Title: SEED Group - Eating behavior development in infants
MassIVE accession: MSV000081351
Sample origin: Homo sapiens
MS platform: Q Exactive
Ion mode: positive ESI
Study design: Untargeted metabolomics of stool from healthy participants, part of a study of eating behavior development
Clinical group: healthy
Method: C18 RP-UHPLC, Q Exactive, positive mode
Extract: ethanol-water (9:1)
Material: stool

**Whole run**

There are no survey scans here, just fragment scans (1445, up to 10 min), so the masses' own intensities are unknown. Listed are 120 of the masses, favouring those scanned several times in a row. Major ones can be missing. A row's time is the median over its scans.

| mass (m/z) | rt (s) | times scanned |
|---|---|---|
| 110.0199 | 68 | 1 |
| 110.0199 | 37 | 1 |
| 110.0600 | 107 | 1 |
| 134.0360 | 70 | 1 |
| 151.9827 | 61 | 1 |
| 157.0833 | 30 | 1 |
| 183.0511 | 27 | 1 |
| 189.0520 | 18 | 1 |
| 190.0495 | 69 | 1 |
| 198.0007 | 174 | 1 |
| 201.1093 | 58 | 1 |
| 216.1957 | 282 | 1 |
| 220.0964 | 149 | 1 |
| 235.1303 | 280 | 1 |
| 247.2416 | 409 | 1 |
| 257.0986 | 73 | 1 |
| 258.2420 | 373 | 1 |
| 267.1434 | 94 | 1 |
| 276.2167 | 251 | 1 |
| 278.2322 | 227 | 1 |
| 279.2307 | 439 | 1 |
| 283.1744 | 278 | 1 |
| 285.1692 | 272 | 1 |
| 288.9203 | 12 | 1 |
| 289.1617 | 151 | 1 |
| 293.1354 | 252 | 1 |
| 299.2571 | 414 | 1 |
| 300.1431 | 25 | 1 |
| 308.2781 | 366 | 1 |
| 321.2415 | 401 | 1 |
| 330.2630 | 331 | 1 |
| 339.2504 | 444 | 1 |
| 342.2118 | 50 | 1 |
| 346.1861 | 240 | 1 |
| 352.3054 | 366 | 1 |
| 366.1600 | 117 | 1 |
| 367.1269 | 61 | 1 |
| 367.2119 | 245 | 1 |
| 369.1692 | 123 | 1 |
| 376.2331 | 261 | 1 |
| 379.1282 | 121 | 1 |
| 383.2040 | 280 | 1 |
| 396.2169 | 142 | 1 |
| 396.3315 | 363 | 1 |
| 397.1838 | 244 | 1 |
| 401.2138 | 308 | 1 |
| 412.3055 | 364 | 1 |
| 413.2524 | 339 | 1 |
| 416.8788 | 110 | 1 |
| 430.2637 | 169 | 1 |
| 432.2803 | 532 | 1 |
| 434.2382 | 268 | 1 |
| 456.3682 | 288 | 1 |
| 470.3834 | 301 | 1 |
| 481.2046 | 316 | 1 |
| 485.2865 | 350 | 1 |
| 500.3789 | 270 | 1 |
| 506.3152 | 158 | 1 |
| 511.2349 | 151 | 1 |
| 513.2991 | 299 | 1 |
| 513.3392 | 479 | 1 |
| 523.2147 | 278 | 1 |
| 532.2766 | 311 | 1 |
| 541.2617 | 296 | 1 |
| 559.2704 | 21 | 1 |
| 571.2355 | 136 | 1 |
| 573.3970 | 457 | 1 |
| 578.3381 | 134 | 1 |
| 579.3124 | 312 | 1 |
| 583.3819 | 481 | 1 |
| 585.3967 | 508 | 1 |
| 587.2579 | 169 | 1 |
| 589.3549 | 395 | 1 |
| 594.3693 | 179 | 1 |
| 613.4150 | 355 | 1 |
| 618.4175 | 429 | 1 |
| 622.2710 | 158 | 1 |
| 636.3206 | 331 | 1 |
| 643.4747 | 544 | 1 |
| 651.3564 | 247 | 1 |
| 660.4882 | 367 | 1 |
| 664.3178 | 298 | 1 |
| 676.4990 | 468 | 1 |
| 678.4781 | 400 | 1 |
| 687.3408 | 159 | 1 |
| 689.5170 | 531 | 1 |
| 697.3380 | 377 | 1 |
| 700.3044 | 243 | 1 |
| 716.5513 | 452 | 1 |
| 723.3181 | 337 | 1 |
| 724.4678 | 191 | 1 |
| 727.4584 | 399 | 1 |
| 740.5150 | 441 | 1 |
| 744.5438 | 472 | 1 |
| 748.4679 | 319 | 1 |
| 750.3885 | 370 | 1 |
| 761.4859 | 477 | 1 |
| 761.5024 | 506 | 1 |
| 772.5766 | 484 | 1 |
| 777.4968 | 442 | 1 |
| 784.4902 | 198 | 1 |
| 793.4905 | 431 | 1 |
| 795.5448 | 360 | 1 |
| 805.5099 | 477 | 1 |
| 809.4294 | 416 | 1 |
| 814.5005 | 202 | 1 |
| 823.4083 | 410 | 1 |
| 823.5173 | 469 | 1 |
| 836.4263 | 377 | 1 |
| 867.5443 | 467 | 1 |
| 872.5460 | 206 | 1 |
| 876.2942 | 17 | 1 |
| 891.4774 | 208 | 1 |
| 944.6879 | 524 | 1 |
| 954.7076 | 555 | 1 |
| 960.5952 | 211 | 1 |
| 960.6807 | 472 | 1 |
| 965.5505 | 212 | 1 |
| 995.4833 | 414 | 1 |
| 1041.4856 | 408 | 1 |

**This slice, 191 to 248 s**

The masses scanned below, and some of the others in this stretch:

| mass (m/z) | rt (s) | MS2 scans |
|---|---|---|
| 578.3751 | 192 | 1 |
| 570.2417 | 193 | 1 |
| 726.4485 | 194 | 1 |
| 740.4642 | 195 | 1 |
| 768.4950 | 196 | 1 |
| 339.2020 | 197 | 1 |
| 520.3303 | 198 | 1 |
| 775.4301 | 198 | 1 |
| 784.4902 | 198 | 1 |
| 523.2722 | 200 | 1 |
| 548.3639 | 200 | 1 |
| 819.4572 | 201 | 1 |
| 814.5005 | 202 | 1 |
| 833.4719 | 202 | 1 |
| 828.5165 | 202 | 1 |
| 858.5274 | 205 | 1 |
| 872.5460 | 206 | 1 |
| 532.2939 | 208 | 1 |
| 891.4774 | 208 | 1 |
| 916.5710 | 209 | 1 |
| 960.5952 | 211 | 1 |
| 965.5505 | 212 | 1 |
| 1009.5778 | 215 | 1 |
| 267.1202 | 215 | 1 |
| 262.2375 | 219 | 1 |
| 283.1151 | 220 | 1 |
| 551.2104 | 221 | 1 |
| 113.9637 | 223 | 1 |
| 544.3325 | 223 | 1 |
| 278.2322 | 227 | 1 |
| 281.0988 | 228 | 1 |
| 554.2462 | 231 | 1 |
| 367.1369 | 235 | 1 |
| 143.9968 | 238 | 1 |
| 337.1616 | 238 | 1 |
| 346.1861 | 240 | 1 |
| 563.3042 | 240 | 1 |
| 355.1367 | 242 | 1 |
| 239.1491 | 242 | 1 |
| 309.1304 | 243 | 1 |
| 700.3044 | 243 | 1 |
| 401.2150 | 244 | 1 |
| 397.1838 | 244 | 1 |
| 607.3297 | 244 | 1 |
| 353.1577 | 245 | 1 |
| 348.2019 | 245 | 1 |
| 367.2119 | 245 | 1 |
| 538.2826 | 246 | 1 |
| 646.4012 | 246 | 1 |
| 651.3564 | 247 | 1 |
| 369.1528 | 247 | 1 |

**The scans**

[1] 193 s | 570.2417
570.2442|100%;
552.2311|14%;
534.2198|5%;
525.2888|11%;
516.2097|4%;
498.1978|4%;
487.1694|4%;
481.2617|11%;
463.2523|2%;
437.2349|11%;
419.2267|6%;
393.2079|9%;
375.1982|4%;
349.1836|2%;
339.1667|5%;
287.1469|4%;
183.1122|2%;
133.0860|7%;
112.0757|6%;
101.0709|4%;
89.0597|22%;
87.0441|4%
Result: Precursor loses H2O to 552.2311, 2 H2O to 534.2198, 3 H2O to 516.2097. By mass alone: 112.0757 C6H10NO+, 101.0709 C4H9N2O+, 89.0597 C4H9O2+, 87.0441 C4H7O2+.

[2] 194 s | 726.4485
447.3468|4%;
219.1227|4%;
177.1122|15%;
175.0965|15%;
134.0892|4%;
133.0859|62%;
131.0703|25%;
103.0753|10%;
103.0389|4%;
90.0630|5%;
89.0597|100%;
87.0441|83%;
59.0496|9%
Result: Ion C31H68NO17+, likely [M+NH4]+ of C31H64O17; structure open. Estimated probability 0.71.
Annotated peaks: 59.0496 C3H7O+; 87.0441 C4H7O2+; 89.0597 C4H9O2+; 103.0389 C4H7O3+; 103.0753 C5H11O2+; 131.0703 C6H11O3+; 175.0965 C8H15O4+; 177.1122 C8H17O4+

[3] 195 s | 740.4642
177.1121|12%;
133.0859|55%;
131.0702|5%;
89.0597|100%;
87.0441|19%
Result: [M+NH4]+ of C32H66O17, probably HO-PEG16-OH, OCCOCCOCCOCCOCCOCCOCCOCCOCCOCCOCCOCCOCCOCCOCCOCCO. Estimated probability 0.84. Class: Organooxygen compounds.
Annotated peaks: 87.0441 C4H7O2+; 89.0597 C4H9O2+ (piece *CCOCCO); 131.0702 C6H11O3+; 177.1121 C8H17O4+ (piece *CCOCCOCCOCCO)
Structure candidates for C32H66O17 [M+NH4]+, most likely first: HO-PEG16-OH, OCCOCCOCCOCCOCCOCCOCCOCCOCCOCCOCCOCCOCCOCCOCCOCCO, p=84%; other, p=16%

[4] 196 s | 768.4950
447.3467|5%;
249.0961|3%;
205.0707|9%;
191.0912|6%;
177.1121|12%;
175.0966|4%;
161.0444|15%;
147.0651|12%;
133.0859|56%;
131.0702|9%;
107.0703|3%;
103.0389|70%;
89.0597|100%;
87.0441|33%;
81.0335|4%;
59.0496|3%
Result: Ion C34H74NO17+, likely [M+NH4]+ of C34H70O17; structure open. Estimated probability 0.85. Class: Organooxygen compounds. This scan alone may not settle the call.
Annotated peaks: 81.0335 C5H5O+; 87.0441 C4H7O2+; 89.0597 C4H9O2+; 103.0389 C4H7O3+; 131.0702 C6H11O3+; 147.0651 C6H11O4+; 161.0444 C6H9O5+; 177.1121 C8H17O4+; 191.0912 C8H15O5+; 205.0707 C8H13O6+

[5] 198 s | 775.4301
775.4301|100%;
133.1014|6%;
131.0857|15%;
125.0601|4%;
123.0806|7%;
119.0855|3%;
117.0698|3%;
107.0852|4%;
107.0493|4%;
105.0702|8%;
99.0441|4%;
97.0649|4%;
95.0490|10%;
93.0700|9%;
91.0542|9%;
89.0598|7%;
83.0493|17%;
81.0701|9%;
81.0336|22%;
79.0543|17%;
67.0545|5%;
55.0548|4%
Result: By mass alone: 131.0857 C10H11+, 125.0601 C7H9O2+, 123.0806 C8H11O+, 119.0855 C9H11+, 117.0698 C9H9+, 107.0852 C8H11+, 107.0493 C7H7O+, 105.0702 C8H9+, 99.0441 C5H7O2+, 97.0649 C6H9O+, 95.0490 C6H7O+, 93.0700 C7H9+, 91.0542 C7H7+, 89.0598 C4H9O2+, 83.0493 C5H7O+, 81.0701 C6H9+, 81.0336 C5H5O+, 79.0543 C6H7+, 67.0545 C5H7+, 55.0548 C4H7+.

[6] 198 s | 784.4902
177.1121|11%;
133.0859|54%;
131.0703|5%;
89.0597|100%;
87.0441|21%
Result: [M+NH4]+ of C34H70O18, probably HO-PEG17-OH, OCCOCCOCCOCCOCCOCCOCCOCCOCCOCCOCCOCCOCCOCCOCCOCCOCCO. Estimated probability 0.87. Class: Organooxygen compounds.
Annotated peaks: 87.0441 C4H7O2+; 89.0597 C4H9O2+ (piece *CCOCCO); 131.0703 C6H11O3+; 177.1121 C8H17O4+ (piece *CCOCCOCCOCCO)
Structure candidates for C34H70O18 [M+NH4]+, most likely first: HO-PEG17-OH, OCCOCCOCCOCCOCCOCCOCCOCCOCCOCCOCCOCCOCCOCCOCCOCCOCCO, p=87%; other, p=13%

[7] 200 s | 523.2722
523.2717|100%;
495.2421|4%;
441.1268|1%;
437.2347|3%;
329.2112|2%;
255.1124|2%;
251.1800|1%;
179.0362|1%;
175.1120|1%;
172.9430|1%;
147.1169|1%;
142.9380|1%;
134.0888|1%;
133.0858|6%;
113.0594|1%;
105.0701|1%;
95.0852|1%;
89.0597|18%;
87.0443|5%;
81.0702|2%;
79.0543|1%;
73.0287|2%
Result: Tentative composition C22H44NaO12+. This ion alone may not settle the call. Estimated probability 0.76.
Annotated peaks: 73.0287 C3H5O2+; 79.0543 C6H7+; 81.0702 C6H9+; 87.0443 C4H7O2+; 89.0597 C4H9O2+; 95.0852 C7H11+; 105.0701 C8H9+; 113.0594 C6H9O2+; 147.1169 C11H15+; 175.1120 C12H15O+; 437.2347 C18H38NaO10+ loss of C4H6O2; 495.2421 C20H40NaO12+ loss of C2H4; 523.2717 precursor

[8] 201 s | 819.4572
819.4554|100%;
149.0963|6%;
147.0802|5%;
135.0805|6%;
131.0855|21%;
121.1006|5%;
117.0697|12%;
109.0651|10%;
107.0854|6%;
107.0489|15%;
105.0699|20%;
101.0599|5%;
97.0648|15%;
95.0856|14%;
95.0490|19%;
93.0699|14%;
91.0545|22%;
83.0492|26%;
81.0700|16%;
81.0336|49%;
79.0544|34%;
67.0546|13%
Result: Tentative composition C35H72NaO19+. This ion alone may not settle the call. Estimated probability 0.69.
Annotated peaks: 67.0546 C5H7+; 79.0544 C6H7+; 81.0336 C5H5O+; 81.0700 C6H9+; 83.0492 C5H7O+; 91.0545 C7H7+; 93.0699 C7H9+; 95.0490 C6H7O+; 95.0856 C7H11+; 97.0648 C6H9O+; 101.0599 C5H9O2+; 105.0699 C8H9+; 107.0489 C7H7O+; 107.0854 C8H11+; 109.0651 C7H9O+; 117.0697 C9H9+; 121.1006 C9H13+; 131.0855 C10H11+; 135.0805 C9H11O+; 147.0802 C10H11O+; 149.0963 C10H13O+; 819.4554 precursor

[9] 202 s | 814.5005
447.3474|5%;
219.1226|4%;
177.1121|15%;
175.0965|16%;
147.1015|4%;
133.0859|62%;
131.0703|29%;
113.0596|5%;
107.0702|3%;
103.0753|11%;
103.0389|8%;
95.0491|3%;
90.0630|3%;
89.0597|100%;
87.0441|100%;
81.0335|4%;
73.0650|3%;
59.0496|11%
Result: Ion C35H76NO19+, likely [M+NH4]+ of C35H72O19; structure open. This scan alone may not settle the call. Estimated probability 0.83.
Annotated peaks: 59.0496 C3H7O+; 87.0441 C4H7O2+; 89.0597 C4H9O2+; 103.0389 C4H7O3+; 103.0753 C5H11O2+; 113.0596 C6H9O2+; 131.0703 C6H11O3+; 147.1015 C7H15O3+; 175.0965 C8H15O4+; 177.1121 C8H17O4+; 447.3474 C28H47O4+
Structure candidates for C35H72O19 [M+NH4]+, most likely first: OCCOCCOCCOCCOCCOCCOCCOCCOCCOCCOCCOCCOCCOCCOCCOCCOCC(O)CO (in silico), p=6%; OCCOCCOCCOCCOCC(COCCOCCOCCO)(COCCOCCOCCOCCO)COCCOCCOCCOCCO, p=4%; other, p=90%

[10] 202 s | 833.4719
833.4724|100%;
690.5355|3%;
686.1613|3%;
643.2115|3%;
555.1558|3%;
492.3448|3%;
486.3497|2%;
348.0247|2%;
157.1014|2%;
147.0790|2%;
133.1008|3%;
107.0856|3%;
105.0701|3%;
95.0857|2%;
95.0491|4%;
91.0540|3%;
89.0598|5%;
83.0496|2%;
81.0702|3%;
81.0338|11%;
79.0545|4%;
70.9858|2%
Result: [M+Na]+ of C36H74O19; best candidate, uncertain: OCCOCCOCCOCCOCCOCCOCCOCCOCCOCCOCCOCCOCCOCCOCCOCCOCCOCCO. Estimated probability 0.64. Class: Organooxygen compounds. This ion alone may not settle the call.
Annotated peaks: 79.0545 C6H7+; 81.0338 C5H5O+; 81.0702 C6H9+; 83.0496 C5H7O+; 89.0598 C4H9O2+; 91.0540 C7H7+; 95.0491 C6H7O+; 95.0857 C7H11+; 105.0701 C8H9+; 107.0856 C8H11+; 157.1014 C12H13+; 833.4724 precursor

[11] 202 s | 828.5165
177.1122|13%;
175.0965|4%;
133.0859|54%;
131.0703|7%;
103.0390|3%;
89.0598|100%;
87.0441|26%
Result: Appears at about the same time as scan 10, and the two masses fit one molecule, C36H74O19, as [M+Na]+ there and [M+NH4]+ here. [M+NH4]+ of C36H74O19, probably OCCOCCOCCOCCOCCOCCOCCOCCOCCOCCOCCOCCOCCOCCOCCOCCOCCOCCO. Estimated probability 0.70. Class: Organooxygen compounds.
Annotated peaks: 87.0441 C4H7O2+; 89.0598 C4H9O2+ (piece *CCOCCO); 131.0703 C6H11O3+; 177.1122 C8H17O4+ (piece *CCOCCOCCOCCO)
Structure candidates for C36H74O19 [M+NH4]+, most likely first: OCCOCCOCCOCCOCCOCCOCCOCCOCCOCCOCCOCCOCCOCCOCCOCCOCCOCCO, p=70%; other, p=30%

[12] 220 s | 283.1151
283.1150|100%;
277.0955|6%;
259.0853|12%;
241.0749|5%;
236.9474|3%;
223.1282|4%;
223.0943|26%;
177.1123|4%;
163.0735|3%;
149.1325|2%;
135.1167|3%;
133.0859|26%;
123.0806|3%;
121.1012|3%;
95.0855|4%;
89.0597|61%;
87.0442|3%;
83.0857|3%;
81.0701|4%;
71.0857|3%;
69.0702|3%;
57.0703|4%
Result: Ion C12H20NaO6+, likely [M+Na]+ of C12H20O6; structure open. Estimated probability 0.87.
Annotated peaks: 57.0703 C4H9+; 69.0702 C5H9+; 71.0857 C5H11+; 81.0701 C6H9+; 83.0857 C6H11+; 87.0442 C4H7O2+ loss of C8H13NaO4; 89.0597 C4H9O2+ loss of C8H11NaO4; 95.0855 C7H11+ loss of C5H9NaO6; 121.1012 C9H13+ loss of C3H7NaO6; 123.0806 C8H11O+ loss of C4H9NaO5; 135.1167 C10H15+ loss of C2H5NaO6; 163.0735 C8H12NaO2+ loss of C4H8O4; 177.1123 C8H17O4+ loss of C4H3NaO2; 223.0943 C10H16NaO4+ loss of C2H4O2; 283.1150 precursor

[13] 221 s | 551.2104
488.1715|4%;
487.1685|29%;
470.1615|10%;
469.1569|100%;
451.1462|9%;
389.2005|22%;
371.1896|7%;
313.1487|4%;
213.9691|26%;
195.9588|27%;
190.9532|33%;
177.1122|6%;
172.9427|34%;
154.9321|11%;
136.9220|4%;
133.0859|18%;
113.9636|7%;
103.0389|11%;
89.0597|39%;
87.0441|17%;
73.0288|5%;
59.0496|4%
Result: By mass alone: 103.0389 C4H7O3+, 89.0597 C4H9O2+, 87.0441 C4H7O2+, 73.0288 C3H5O2+.

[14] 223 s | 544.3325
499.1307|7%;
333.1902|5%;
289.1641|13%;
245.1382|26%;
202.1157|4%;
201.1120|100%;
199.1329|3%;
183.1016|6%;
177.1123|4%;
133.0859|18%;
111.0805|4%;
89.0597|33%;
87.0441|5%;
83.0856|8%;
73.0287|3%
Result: [M+NH4]+ of C24H46O12; best candidate, uncertain: O=C(CCCCCCC(=O)OCCOCCOCCOCCO)OCCOCCOCCOCCO. Estimated probability 0.61. Class: Fatty Acyls.
Annotated peaks: 83.0856 C6H11+; 87.0441 C4H7O2+; 89.0597 C4H9O2+; 111.0805 C7H11O+; 177.1123 C8H17O4+; 183.1016 C10H15O3+; 201.1120 C10H17O4+; 245.1382 C12H21O5+; 289.1641 C14H25O6+
Structure candidates for C24H46O12 [M+NH4]+, most likely first: O=C(CCCCCCC(=O)OCCOCCOCCOCCO)OCCOCCOCCOCCO, p=61%; other, p=39%

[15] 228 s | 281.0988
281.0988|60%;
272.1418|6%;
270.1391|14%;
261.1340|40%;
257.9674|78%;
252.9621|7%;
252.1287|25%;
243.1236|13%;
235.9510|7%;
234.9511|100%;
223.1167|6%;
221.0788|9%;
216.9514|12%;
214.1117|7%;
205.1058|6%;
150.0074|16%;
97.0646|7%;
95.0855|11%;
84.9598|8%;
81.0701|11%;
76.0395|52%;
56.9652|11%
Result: Tentative composition C12H18NaO6+. This scan alone may not settle the call. Some main peaks are unassigned, so the spectrum may be mixed.

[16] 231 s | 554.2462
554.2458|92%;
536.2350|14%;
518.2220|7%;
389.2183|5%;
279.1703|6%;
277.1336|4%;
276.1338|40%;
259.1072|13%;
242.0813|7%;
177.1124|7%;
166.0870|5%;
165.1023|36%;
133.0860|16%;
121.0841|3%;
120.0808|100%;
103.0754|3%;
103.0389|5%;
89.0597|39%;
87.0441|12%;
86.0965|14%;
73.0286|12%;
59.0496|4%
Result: Precursor loses H2O to 536.2350. By mass alone: 166.0870 C9H12NO2+, 165.1023 C9H13N2O+, 120.0808 C8H10N+, 89.0597 C4H9O2+, 87.0441 C4H7O2+, 86.0965 C5H12N+, 73.0286 C3H5O2+.

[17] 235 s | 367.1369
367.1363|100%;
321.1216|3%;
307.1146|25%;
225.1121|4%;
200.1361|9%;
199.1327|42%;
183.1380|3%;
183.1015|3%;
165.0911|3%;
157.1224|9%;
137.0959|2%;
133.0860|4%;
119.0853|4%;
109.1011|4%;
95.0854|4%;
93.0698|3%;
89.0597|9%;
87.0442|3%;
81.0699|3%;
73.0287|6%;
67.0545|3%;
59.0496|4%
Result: Ion C16H24NaO8+, likely [M+Na]+ of C16H24O8; structure open. Estimated probability 0.74.
Annotated peaks: 59.0496 C3H7O+; 67.0545 C5H7+; 73.0287 C3H5O2+; 81.0699 C6H9+; 87.0442 C4H7O2+; 89.0597 C4H9O2+; 93.0698 C7H9+; 95.0854 C7H11+; 109.1011 C8H13+; 119.0853 C9H11+; 137.0959 C9H13O+; 157.1224 C9H17O2+; 165.0911 C10H13O2+; 183.1015 C10H15O3+ loss of C6H9NaO5; 183.1380 C11H19O2+ loss of C5H5NaO6; 199.1327 C11H19O3+ loss of C5H5NaO5; 225.1121 C12H17O4+ loss of C4H7NaO4; 307.1146 C14H20NaO6+ loss of C2H4O2; 367.1363 precursor

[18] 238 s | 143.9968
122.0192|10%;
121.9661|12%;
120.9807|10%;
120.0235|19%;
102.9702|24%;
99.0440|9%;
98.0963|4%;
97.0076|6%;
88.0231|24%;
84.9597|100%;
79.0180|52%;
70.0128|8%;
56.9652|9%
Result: By mass alone: 79.0180 C5H3O+.

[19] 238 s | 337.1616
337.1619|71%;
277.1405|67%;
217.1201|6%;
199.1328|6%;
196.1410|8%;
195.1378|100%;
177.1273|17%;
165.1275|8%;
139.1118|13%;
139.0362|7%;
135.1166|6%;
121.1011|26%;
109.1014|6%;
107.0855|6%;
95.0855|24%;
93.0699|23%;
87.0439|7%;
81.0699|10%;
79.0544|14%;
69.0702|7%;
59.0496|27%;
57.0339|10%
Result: Ion C16H26NaO6+, likely [M+Na]+ of C16H26O6; structure open. Estimated probability 0.88.
Annotated peaks: 57.0339 C3H5O+; 59.0496 C3H7O+; 69.0702 C5H9+; 79.0544 C6H7+; 81.0699 C6H9+; 87.0439 C4H7O2+; 93.0699 C7H9+; 95.0855 C7H11+; 107.0855 C8H11+; 109.1014 C8H13+; 121.1011 C9H13+; 135.1166 C10H15+; 139.0362 C5H8NaO3+ loss of C11H18O3; 139.1118 C9H15O+ loss of C7H11NaO5; 165.1275 C11H17O+ loss of C5H9NaO5; 177.1273 C12H17O+ loss of C4H9NaO5; 195.1378 C12H19O2+ loss of C4H7NaO4; 199.1328 C11H19O3+ loss of C5H7NaO3; 217.1201 C12H18NaO2+ loss of C4H8O4; 277.1405 C14H22NaO4+ loss of C2H4O2; 337.1619 precursor

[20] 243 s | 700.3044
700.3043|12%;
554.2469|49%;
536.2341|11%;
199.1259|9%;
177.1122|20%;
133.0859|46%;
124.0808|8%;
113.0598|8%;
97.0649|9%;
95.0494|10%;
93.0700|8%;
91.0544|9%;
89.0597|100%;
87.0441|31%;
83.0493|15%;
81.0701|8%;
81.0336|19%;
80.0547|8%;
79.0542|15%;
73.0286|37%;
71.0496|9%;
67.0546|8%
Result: Precursor loses C6H10O4 to 554.2469. By mass alone: 113.0598 C6H9O2+, 97.0649 C6H9O+, 95.0494 C6H7O+, 93.0700 C7H9+, 91.0544 C7H7+, 89.0597 C4H9O2+, 87.0441 C4H7O2+, 83.0493 C5H7O+, 81.0701 C6H9+, 81.0336 C5H5O+, 79.0542 C6H7+, 73.0286 C3H5O2+, 71.0496 C4H7O+, 67.0546 C5H7+.

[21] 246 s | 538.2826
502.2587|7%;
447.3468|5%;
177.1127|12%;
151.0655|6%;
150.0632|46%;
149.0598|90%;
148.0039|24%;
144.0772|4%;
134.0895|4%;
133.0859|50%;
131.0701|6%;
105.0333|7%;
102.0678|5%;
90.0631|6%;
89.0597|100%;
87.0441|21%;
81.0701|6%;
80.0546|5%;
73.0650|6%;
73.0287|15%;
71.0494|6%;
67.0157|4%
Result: Ion C26H45NNaO7S+, likely [M+Na]+ of C26H45NO7S; structure open. Estimated probability 0.89. Class: Steroids and steroid derivatives.
Annotated peaks: 67.0157 C2H4NaO+; 71.0494 C4H7O+; 73.0287 C3H5O2+; 73.0650 C4H9O+; 81.0701 C6H9+; 87.0441 C4H7O2+; 105.0333 C7H5O+; 131.0701 C6H11O3+; 148.0039 C2H7NNaO3S+; 149.0598 C9H9O2+

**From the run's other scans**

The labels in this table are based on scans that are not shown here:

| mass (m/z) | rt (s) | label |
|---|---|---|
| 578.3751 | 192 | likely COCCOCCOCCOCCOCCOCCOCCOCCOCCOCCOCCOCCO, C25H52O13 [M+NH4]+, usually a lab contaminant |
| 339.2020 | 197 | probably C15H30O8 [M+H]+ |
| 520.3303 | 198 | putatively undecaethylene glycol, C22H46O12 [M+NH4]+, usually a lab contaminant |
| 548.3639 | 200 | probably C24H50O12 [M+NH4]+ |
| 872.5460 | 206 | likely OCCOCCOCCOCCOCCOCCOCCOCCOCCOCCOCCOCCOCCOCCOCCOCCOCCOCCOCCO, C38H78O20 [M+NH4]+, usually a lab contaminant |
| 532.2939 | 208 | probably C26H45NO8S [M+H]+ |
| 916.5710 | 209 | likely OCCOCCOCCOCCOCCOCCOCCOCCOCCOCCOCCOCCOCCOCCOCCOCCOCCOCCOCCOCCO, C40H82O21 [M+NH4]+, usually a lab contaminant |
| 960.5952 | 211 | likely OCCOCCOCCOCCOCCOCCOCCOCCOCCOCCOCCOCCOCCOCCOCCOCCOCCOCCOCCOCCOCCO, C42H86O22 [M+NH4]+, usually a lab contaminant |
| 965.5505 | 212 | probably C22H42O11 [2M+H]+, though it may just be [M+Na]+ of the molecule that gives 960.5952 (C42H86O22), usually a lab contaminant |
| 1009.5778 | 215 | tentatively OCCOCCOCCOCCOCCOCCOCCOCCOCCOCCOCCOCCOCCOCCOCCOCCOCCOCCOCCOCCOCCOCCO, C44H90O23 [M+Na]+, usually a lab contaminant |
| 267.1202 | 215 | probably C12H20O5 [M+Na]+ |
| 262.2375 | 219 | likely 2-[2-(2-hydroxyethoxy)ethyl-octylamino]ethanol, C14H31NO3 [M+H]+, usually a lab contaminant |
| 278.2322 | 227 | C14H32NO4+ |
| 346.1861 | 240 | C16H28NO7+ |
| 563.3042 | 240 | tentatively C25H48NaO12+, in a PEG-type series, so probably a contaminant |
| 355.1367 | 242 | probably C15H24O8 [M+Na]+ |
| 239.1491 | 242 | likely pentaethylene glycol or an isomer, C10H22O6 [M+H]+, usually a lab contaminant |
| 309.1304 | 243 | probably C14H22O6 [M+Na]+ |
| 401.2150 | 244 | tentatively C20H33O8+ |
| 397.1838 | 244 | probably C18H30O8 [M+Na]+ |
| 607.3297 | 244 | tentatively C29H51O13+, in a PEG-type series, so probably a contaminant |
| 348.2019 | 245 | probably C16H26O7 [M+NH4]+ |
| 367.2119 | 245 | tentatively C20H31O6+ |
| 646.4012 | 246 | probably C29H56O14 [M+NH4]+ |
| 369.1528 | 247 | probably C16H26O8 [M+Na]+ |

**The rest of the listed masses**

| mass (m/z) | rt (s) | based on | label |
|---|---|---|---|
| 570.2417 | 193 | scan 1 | unlabelled |
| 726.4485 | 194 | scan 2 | probably C31H64O17 [M+NH4]+ |
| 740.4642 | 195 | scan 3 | likely HO-PEG16-OH, C32H66O17 [M+NH4]+, usually a lab contaminant |
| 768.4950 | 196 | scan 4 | probably C34H70O17 [M+NH4]+, in a PEG-type series, so probably a contaminant |
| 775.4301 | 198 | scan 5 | unlabelled |
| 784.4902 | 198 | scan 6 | likely HO-PEG17-OH, C34H70O18 [M+NH4]+, usually a lab contaminant |
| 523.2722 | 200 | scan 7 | tentatively C22H44NaO12+ |
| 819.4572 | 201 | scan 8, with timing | probably [M+Na]+ of the molecule that gives 814.5005 (C35H72O19) |
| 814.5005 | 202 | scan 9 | probably C35H72O19 [M+NH4]+ |
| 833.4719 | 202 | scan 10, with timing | probably [M+Na]+ of the molecule that gives 828.5165 (C36H74O19), usually a lab contaminant |
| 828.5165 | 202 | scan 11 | likely OCCOCCOCCOCCOCCOCCOCCOCCOCCOCCOCCOCCOCCOCCOCCOCCOCCOCCO, C36H74O19 [M+NH4]+, usually a lab contaminant |
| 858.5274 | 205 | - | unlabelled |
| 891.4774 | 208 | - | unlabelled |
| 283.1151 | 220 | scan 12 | probably C12H20O6 [M+Na]+ |
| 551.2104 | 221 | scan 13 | unlabelled |
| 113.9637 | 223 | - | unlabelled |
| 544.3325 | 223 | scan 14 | tentatively O=C(CCCCCCC(=O)OCCOCCOCCOCCO)OCCOCCOCCOCCO, C24H46O12 [M+NH4]+, usually a lab contaminant |
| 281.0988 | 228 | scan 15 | tentatively C12H18NaO6+ (the spectrum may be mixed) |
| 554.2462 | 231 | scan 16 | unlabelled |
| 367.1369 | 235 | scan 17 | probably C16H24O8 [M+Na]+ |
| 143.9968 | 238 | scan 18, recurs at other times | unlabelled (perhaps background, or a peak's tail) |
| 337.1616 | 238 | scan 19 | probably C16H26O6 [M+Na]+ |
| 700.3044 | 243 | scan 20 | unlabelled |
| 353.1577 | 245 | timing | probably [M+Na]+ of the molecule that gives 348.2019 (C16H26O7) |
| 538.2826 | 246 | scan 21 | probably C26H45NO7S [M+Na]+ |
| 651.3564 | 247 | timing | probably [M+Na]+ of the molecule that gives 646.4012 (C29H56O14) |

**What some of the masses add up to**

- At 202 s, 2 masses probably come from one molecule, C35H72O19: 814.5005 [M+NH4]+ and 819.4572 [M+Na]+.
- At 202 s, 2 masses probably come from one molecule, likely OCCOCCOCCOCCOCCOCCOCCOCCOCCOCCOCCOCCOCCOCCOCCOCCOCCOCCO (C36H74O19), usually a lab contaminant: 828.5165 [M+NH4]+ and 833.4719 [M+Na]+.
- At 245 s, 2 masses probably come from one molecule, C16H26O7: 348.2019 [M+NH4]+ and 353.1577 [M+Na]+.
- At 246 s, 2 masses probably come from one molecule, C29H56O14: 646.4012 [M+NH4]+ and 651.3564 [M+Na]+.